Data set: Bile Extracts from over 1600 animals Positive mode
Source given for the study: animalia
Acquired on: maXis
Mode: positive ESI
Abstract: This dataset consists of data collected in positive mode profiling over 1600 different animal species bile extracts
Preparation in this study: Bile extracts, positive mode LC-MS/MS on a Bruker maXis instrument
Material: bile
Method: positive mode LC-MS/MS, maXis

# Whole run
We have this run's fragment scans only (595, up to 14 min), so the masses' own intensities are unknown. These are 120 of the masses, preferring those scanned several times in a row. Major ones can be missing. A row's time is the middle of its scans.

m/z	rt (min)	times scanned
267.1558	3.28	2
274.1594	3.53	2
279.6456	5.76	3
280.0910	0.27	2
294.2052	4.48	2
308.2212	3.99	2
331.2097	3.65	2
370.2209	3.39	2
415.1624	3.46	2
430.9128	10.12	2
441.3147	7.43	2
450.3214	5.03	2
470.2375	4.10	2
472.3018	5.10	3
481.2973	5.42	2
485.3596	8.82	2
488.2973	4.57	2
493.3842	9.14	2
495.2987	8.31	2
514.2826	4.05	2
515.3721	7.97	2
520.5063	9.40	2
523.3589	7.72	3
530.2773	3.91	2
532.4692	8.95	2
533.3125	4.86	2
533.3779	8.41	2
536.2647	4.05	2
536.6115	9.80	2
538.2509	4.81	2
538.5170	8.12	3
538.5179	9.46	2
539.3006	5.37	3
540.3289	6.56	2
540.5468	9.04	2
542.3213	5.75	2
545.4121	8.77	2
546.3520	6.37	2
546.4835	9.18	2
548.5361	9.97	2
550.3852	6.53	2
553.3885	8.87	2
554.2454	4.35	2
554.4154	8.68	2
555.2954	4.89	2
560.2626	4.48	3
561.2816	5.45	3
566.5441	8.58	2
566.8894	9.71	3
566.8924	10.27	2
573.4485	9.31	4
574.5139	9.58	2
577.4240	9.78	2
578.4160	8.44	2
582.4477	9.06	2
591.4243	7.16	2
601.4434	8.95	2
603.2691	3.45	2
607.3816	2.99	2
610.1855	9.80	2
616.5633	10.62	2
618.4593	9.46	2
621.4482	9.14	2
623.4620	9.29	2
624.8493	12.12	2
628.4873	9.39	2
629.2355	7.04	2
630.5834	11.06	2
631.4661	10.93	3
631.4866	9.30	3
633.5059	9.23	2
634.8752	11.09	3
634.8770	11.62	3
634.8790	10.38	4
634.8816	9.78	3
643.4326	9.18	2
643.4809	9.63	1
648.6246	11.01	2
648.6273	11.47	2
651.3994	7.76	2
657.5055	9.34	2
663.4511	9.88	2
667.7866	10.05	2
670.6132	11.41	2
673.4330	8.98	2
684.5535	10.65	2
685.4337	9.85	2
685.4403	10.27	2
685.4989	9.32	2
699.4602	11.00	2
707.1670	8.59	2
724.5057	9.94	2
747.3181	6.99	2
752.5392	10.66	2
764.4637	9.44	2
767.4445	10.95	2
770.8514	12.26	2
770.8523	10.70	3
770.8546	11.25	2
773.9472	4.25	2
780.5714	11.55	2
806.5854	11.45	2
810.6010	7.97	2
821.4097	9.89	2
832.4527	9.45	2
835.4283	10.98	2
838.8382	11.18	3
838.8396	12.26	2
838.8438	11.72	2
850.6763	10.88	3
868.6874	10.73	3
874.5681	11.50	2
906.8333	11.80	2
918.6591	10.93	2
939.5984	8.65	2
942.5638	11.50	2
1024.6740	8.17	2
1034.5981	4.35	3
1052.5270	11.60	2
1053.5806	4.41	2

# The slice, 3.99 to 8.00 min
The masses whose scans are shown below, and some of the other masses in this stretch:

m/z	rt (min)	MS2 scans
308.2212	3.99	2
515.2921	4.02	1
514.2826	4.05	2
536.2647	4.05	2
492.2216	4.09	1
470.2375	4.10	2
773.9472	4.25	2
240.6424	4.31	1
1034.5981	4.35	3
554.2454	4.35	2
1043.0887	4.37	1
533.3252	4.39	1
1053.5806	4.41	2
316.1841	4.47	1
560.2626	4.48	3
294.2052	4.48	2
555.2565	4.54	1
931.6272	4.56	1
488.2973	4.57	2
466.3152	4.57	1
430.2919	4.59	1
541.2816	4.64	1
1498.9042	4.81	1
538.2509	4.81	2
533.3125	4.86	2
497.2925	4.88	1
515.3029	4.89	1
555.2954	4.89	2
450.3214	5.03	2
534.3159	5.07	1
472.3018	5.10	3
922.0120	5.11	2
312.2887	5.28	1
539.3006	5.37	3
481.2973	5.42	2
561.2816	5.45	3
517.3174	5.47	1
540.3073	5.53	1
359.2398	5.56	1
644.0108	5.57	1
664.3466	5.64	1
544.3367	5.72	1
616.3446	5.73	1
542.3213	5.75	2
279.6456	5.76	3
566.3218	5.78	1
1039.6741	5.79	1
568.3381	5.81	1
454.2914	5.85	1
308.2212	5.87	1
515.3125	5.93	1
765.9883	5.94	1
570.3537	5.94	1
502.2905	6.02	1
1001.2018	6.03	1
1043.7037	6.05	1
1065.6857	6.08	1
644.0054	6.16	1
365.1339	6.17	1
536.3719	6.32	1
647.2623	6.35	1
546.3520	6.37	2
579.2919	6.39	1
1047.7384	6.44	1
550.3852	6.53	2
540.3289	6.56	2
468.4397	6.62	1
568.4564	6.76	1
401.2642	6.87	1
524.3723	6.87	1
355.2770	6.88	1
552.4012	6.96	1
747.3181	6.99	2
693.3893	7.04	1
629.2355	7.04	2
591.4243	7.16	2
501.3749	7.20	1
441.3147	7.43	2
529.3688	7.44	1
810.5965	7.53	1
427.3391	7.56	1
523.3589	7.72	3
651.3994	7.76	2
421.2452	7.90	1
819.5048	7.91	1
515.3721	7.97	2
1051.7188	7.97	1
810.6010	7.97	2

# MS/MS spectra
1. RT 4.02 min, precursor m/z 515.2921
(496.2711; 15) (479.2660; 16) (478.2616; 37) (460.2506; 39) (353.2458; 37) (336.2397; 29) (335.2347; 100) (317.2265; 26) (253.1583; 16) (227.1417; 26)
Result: Best ion formula, uncertain: C27H45O7S+. What was isolated is the M+2 isotope of that ion.

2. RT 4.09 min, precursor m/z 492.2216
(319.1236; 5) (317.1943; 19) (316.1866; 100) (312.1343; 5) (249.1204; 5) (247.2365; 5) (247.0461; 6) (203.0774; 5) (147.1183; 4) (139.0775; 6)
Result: Likely formula C23H35NO9 ([M+Na]+, ion C23H35NNaO9+). Another ion of the same compound would help confirm this.

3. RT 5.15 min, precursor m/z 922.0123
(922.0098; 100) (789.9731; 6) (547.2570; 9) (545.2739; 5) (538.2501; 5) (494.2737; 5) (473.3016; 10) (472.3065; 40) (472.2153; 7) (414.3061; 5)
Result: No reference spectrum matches. Formula: undetermined. Losses from the precursor: C5H8O4 to 789.9731.

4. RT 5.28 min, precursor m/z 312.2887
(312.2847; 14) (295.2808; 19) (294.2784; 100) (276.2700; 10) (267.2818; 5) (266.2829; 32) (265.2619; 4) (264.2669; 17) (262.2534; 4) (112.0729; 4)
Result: Ion formula C19H38NO2+; adduct and structure open. A better scan would help confirm this.

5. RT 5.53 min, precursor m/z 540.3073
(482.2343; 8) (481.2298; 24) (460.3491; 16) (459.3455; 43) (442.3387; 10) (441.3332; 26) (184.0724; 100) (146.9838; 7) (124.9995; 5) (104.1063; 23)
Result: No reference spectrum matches. Formula: undetermined. Losses from the precursor: C3H9N to 481.2298. Fragments with one fitting formula: 104.1063 C5H14NO+. Often a marker: 104.1063 (choline); isomers are possible.

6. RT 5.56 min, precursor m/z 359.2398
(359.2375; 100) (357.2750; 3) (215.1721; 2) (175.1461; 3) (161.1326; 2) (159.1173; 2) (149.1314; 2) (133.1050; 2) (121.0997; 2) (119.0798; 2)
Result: Best ion formula, uncertain: C17H36NaO6+. Another ion of the same compound would help confirm this.

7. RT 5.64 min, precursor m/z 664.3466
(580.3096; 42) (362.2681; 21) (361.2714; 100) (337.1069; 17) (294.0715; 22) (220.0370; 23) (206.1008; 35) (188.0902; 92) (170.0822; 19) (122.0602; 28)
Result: Assigned ions: 361.2714 C23H37O3+, 188.0902 C8H14NO4+. Likely formula C31H54NO12P ([M+H]+, ion C31H55NO12P+).
Possible structures for C31H54NO12P [M+H]+ (probability):
  CCCCCC=CCC=CCC=CCC=CCCCC(=O)OC(CO)COP(=O)(O)OCCNCC1(O)OCC(O)C(O)C1O (in silico) 0.16
  CCCCCC=CCC=CCC=CCC=CCCCC(=O)OCC(O)COP(=O)(O)OCCNCC1(O)OCC(O)C(O)C1O (in silico) 0.05
  none of these 0.79

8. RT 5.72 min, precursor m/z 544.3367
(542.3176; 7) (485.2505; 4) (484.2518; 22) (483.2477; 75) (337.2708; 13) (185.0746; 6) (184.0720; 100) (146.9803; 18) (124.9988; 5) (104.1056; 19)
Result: Probably LPC 20:4, C28H50NO7P, as [M+H]+.

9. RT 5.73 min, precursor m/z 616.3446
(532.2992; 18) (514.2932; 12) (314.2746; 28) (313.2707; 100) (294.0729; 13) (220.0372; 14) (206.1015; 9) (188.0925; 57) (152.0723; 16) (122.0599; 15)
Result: Likely formula C27H54NO12P ([M+H]+, ion C27H55NO12P+). Class: Glycerophospholipids.
Possible structures for C27H54NO12P [M+H]+ (probability):
  CCCCCCCCCCCCCCCC(=O)OCC(O)COP(=O)(O)OCCNCC1(O)OCC(O)C(O)C1O 0.41
  CCCCCCCCCCCCCCCC(=O)OC(CO)COP(=O)(O)OCCNCC1(O)OCC(O)C(O)C1O 0.13
  none of these 0.46

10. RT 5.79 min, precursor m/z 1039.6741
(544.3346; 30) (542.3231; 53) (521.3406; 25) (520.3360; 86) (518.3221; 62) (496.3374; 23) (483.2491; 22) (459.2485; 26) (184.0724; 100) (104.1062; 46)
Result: Best ion formula, uncertain: C52H101N2O14P2+.

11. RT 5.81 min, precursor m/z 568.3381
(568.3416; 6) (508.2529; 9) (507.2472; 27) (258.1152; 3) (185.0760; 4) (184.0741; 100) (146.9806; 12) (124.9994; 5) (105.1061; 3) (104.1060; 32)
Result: Fragment formulas: 124.9994 C2H6O4P+, 104.1060 C5H14NO+. Probably LPC 22:6, C30H50NO7P, as [M+H]+.

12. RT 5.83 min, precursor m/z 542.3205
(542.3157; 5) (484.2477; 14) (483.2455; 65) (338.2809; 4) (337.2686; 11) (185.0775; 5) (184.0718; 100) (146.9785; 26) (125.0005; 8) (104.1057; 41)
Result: Best ion formula, uncertain: C26H50NNaO7P+.

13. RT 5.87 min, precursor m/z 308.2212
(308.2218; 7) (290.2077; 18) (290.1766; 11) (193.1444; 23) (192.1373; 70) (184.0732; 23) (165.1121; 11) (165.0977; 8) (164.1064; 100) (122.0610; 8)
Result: Best ion formula, uncertain: C18H30NO3+. A better scan would help confirm this.

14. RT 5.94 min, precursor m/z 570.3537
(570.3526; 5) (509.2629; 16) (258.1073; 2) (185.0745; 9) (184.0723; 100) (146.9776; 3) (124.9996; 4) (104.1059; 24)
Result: Probably LPC 22:5, C30H52NO7P, as [M+H]+.

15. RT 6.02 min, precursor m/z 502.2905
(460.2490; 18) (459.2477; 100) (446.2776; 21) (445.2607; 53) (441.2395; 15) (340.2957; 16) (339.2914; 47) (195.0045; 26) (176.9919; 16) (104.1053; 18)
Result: Probably LPE 18:1, C23H46NO7P, as [M+Na]+.

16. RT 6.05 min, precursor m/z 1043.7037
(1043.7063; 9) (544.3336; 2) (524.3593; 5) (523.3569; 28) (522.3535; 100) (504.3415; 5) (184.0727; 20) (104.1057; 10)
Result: Ion formula C52H105N2O14P2+; adduct and structure open. Much of the strong signal is not assigned to this ion.

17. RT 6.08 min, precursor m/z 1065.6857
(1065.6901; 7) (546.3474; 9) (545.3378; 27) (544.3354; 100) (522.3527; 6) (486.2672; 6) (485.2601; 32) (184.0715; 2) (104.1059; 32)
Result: Ion formula C52H104N2NaO14P2+; adduct and structure open. Much of the strong signal is not assigned to this ion.

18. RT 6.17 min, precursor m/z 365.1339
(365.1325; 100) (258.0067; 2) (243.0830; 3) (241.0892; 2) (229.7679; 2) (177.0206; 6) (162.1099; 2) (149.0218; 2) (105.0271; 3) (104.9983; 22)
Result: Best ion formula, uncertain: C20H22NaO5+. A better scan would help confirm this.

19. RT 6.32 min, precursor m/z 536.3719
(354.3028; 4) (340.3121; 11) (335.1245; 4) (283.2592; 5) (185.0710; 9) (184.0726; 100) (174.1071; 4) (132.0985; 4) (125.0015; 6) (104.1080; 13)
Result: A weak lead: LPC 19:1, C27H54NO7P, [M+H]+.

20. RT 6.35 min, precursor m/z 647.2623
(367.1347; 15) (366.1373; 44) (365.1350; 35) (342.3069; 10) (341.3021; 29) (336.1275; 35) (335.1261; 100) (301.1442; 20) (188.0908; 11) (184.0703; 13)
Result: Best ion formula, uncertain: C38H40NaO8+. A better scan would help confirm this.

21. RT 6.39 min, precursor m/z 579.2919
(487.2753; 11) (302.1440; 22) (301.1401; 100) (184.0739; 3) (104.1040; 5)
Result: Best ion formula, uncertain: C32H44NaO8+. A better scan would help confirm this.

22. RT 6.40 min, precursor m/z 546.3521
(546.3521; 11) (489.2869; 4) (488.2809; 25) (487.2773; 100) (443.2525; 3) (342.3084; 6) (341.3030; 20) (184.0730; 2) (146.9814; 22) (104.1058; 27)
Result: The precursor loses C3H9N (trimethylamine) to 487.2773. Diagnostic: 104.1058 choline. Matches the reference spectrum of LPC 18:0: C26H54NO7P, ion [M+Na]+. The spectrum gives chain length, not branching or attachment site.

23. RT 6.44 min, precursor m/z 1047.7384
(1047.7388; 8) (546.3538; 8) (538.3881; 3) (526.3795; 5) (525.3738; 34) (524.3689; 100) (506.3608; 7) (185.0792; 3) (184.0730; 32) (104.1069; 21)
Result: Appears at about the same time as scan 22, and the two masses fit one molecule, C26H54NO7P, as [M+Na]+ there and [2M+H]+ here. The ion is then C52H109N2O14P2+.

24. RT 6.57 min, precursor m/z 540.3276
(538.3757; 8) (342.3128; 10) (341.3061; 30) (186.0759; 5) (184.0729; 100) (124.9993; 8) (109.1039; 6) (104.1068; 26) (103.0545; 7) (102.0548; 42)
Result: Likely formula C25H50NO9P ([M+H]+, ion C25H51NO9P+). Class: Glycerophospholipids.
Possible structures for C25H50NO9P [M+H]+ (probability):
  CCCCCCCCCCCCCCCCCC(=O)OCC(O)COP(=O)(O)OCC(N)C(=O)OC 0.10
  CCCCCCCCCCCCCCCCCC(=O)OCC(O)COP(=O)(O)OCC(NC)C(=O)O 0.04
  CCCCCCCCCCCCCCCCCC(=O)OCC(O)COP(=O)(O)OC(C)C(N)C(=O)O 0.04
  none of these 0.82

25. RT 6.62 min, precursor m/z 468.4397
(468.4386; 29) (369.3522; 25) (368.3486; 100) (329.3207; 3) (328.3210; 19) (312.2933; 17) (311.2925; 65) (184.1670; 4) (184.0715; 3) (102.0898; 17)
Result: Fragments: 368.3486 C23H46NO2+, 328.3210 C20H42NO2+, 311.2925 C20H39O2+, 102.0898 C5H12NO+. [M+H]+ of C29H57NO3; a weak lead is CCCCCCCCCCCCCCCCCC(=O)OCCN1C(C)(C)CC(O)CC1(C)C or something close to it.

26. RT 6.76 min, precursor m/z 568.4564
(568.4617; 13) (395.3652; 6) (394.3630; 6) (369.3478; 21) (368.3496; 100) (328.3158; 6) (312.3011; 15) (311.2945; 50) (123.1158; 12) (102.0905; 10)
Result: Likely formula C33H61NO6 ([M+H]+, ion C33H62NO6+).
Possible structures for C33H61NO6 [M+H]+ (probability):
  CCCCCCCCCCCCCCCCCC(=O)OCCN1C(C)(C)CC(OC(=O)CCC(=O)O)CC1(C)C (in silico) 0.21
  none of these 0.79

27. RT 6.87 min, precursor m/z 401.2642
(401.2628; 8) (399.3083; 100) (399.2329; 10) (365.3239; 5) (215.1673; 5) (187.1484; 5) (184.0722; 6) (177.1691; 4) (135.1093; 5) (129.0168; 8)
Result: Best ion formula, uncertain: C25H37O4+. A better scan would help confirm this. Much of the strong signal is not assigned to this ion.

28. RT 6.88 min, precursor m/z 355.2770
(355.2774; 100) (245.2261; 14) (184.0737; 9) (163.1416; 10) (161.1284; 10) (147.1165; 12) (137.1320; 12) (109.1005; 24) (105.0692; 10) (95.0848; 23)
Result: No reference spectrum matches. Formula candidates: C20H39N2OS+ 0.11. Fragments with one fitting formula: 147.1165 C11H15+, 137.1320 C10H17+, 109.1005 C8H13+, 105.0692 C8H9+, 95.0848 C7H11+.

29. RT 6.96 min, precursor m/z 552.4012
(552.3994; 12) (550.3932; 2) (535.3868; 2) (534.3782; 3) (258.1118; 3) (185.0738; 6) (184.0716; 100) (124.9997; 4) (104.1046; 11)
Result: Likely formula C28H58NO7P ([M+H]+, ion C28H59NO7P+).

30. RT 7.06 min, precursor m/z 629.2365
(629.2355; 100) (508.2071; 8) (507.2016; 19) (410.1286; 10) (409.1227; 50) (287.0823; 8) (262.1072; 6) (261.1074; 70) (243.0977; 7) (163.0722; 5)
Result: Likely formula C34H38O10 ([M+Na]+, ion C34H38NaO10+). A better scan would help confirm this.

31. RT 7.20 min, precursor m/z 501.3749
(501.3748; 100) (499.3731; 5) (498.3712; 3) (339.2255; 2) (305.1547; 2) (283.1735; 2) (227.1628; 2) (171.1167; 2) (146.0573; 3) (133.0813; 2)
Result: Best ion formula, uncertain: C26H54NaO7+.

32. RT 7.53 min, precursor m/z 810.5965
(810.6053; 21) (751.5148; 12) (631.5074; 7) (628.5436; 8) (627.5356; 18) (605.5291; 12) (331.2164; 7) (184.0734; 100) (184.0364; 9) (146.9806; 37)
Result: Probably PC 38:4, C46H84NO8P, as [M+H]+.

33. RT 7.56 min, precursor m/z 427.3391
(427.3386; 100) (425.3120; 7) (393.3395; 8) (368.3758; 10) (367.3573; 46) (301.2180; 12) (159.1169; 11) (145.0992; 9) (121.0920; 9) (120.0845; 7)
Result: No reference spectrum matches. Formula: undetermined. Fragments with one fitting formula: 159.1169 C12H15+.

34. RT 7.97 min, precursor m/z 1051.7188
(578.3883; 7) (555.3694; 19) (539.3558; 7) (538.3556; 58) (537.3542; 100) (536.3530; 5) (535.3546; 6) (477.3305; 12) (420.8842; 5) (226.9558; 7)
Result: Best ion formula, uncertain: C64H100NaO10+. Much of the strong signal is not assigned to this ion.

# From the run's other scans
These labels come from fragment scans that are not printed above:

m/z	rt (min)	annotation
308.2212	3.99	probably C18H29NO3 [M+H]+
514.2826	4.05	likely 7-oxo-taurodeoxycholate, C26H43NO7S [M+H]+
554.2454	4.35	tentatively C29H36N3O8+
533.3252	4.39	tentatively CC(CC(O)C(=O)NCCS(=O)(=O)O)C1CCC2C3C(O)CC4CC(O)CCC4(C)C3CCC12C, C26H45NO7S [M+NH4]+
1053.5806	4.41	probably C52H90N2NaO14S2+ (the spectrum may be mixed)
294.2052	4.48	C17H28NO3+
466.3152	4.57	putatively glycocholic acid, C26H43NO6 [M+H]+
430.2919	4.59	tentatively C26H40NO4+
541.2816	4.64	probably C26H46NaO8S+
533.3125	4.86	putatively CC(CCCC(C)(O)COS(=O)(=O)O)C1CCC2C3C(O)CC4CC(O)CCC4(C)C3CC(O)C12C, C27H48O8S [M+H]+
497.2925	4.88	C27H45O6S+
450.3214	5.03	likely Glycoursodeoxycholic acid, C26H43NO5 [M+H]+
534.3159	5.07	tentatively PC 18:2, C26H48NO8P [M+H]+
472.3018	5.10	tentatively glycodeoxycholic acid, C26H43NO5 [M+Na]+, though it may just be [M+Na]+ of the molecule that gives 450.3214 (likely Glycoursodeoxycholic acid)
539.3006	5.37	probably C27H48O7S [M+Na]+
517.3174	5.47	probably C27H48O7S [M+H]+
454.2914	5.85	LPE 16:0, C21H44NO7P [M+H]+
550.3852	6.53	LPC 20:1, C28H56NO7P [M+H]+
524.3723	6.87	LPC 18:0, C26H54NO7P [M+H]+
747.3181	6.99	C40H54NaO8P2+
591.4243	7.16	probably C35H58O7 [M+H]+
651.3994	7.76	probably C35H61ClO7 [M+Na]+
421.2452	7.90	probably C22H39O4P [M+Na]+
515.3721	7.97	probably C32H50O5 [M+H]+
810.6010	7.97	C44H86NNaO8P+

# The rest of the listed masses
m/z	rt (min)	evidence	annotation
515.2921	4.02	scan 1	perhaps an isotope peak of C27H45O7S+
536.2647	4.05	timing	probably [M+Na]+ of the molecule that gives 514.2826 (likely 7-oxo-taurodeoxycholate)
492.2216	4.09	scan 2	probably C23H35NO9 [M+Na]+
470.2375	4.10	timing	probably [M+H]+ of the molecule that gives 492.2216 (C23H35NO9)
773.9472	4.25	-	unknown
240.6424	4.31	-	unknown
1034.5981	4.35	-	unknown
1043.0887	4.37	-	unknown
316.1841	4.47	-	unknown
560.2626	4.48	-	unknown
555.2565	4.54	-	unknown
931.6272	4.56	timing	probably [2M+H]+ of the molecule that gives 466.3152 (putatively glycocholic acid)
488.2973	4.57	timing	probably [M+Na]+ of the molecule that gives 466.3152 (putatively glycocholic acid)
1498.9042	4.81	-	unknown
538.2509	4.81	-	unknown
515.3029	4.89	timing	probably [M+H-H2O]+ of the molecule that gives 533.3125 (C27H48O8S)
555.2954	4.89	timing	probably [M+Na]+ of the molecule that gives 533.3125 (C27H48O8S)
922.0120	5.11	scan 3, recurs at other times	unknown (perhaps background, or a peak's tail)
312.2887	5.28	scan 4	probably C19H38NO2+
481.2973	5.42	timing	probably [M+H-2H2O]+ of the molecule that gives 517.3174 (C27H48O7S)
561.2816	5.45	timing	probably [M+2Na-H]+ of the molecule that gives 517.3174 (C27H48O7S)
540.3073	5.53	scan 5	unknown
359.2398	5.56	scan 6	tentatively C17H36NaO6+
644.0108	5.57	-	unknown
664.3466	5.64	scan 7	probably C31H54NO12P [M+H]+
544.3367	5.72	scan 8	likely LPC 20:4, C28H50NO7P [M+H]+
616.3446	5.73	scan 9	probably C27H54NO12P [M+H]+
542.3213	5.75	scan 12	tentatively C26H50NNaO7P+
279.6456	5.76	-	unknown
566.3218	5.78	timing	probably [M+Na]+ of the molecule that gives 544.3367 (likely LPC 20:4)
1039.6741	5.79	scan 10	tentatively C52H101N2O14P2+
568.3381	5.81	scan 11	likely LPC 22:6, C30H50NO7P [M+H]+
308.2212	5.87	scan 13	tentatively C18H30NO3+
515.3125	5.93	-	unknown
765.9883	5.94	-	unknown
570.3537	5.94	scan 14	likely LPC 22:5, C30H52NO7P [M+H]+
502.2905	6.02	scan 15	likely LPE 18:1, C23H46NO7P [M+Na]+
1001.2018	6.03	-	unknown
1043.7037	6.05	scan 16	probably C52H105N2O14P2+ (the spectrum may be mixed)
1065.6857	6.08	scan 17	probably C52H104N2NaO14P2+ (the spectrum may be mixed)
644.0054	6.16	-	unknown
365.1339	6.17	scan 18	tentatively C20H22NaO5+
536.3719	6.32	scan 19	tentatively LPC 19:1, C27H54NO7P [M+H]+
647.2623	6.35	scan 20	tentatively C38H40NaO8+
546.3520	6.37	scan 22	putatively LPC 18:0, C26H54NO7P [M+Na]+
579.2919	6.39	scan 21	tentatively C32H44NaO8+
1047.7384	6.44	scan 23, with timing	probably [2M+H]+ of the molecule that gives 546.3520 (putatively LPC 18:0)
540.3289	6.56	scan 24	probably C25H50NO9P [M+H]+
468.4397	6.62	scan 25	tentatively CCCCCCCCCCCCCCCCCC(=O)OCCN1C(C)(C)CC(O)CC1(C)C or an isomer, C29H57NO3 [M+H]+, usually a lab contaminant
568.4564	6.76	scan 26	probably C33H61NO6 [M+H]+
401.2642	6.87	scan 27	tentatively C25H37O4+ (the spectrum may be mixed)
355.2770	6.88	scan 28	unknown
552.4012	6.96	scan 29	probably C28H58NO7P [M+H]+
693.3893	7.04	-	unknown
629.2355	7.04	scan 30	probably C34H38O10 [M+Na]+
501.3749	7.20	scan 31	tentatively C26H54NaO7+
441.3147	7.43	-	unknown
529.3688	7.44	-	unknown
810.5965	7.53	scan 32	likely PC 38:4, C46H84NO8P [M+H]+
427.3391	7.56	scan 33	unknown
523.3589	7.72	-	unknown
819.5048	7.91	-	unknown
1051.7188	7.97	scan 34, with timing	probably [2M+Na]+ of the molecule that gives 515.3721 (C32H50O5)

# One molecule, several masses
- At 4.05 min, 2 masses probably come from one molecule, likely 7-oxo-taurodeoxycholate (C26H43NO7S): 514.2826 [M+H]+ and 536.2647 [M+Na]+.
- At 4.09 min, 2 masses probably come from one molecule, C23H35NO9: 492.2216 [M+Na]+ and 470.2375 [M+H]+.
- At 4.57 min, 3 masses probably come from one molecule, putatively glycocholic acid (C26H43NO6): 466.3152 [M+H]+, 488.2973 [M+Na]+ and 931.6272 [2M+H]+.
- At 4.86 min, 3 masses probably come from one molecule, putatively CC(CCCC(C)(O)COS(=O)(=O)O)C1CCC2C3C(O)CC4CC(O)CCC4(C)C3CC(O)C12C (C27H48O8S): 533.3125 [M+H]+, 555.2954 [M+Na]+ and 515.3029 [M+H-H2O]+.
- At 5.47 min, 3 masses probably come from one molecule, C27H48O7S: 517.3174 [M+H]+, 481.2973 [M+H-2H2O]+ and 561.2816 [M+2Na-H]+.
- At 5.72 min, 2 masses probably come from one molecule, likely LPC 20:4 (C28H50NO7P): 544.3367 [M+H]+ and 566.3218 [M+Na]+.
- At 6.37 min, 2 masses probably come from one molecule, putatively LPC 18:0 (C26H54NO7P): 546.3520 [M+Na]+ and 1047.7384 [2M+H]+.
- At 7.97 min, 2 masses probably come from one molecule, C32H50O5: 515.3721 [M+H]+ and 1051.7188 [2M+Na]+.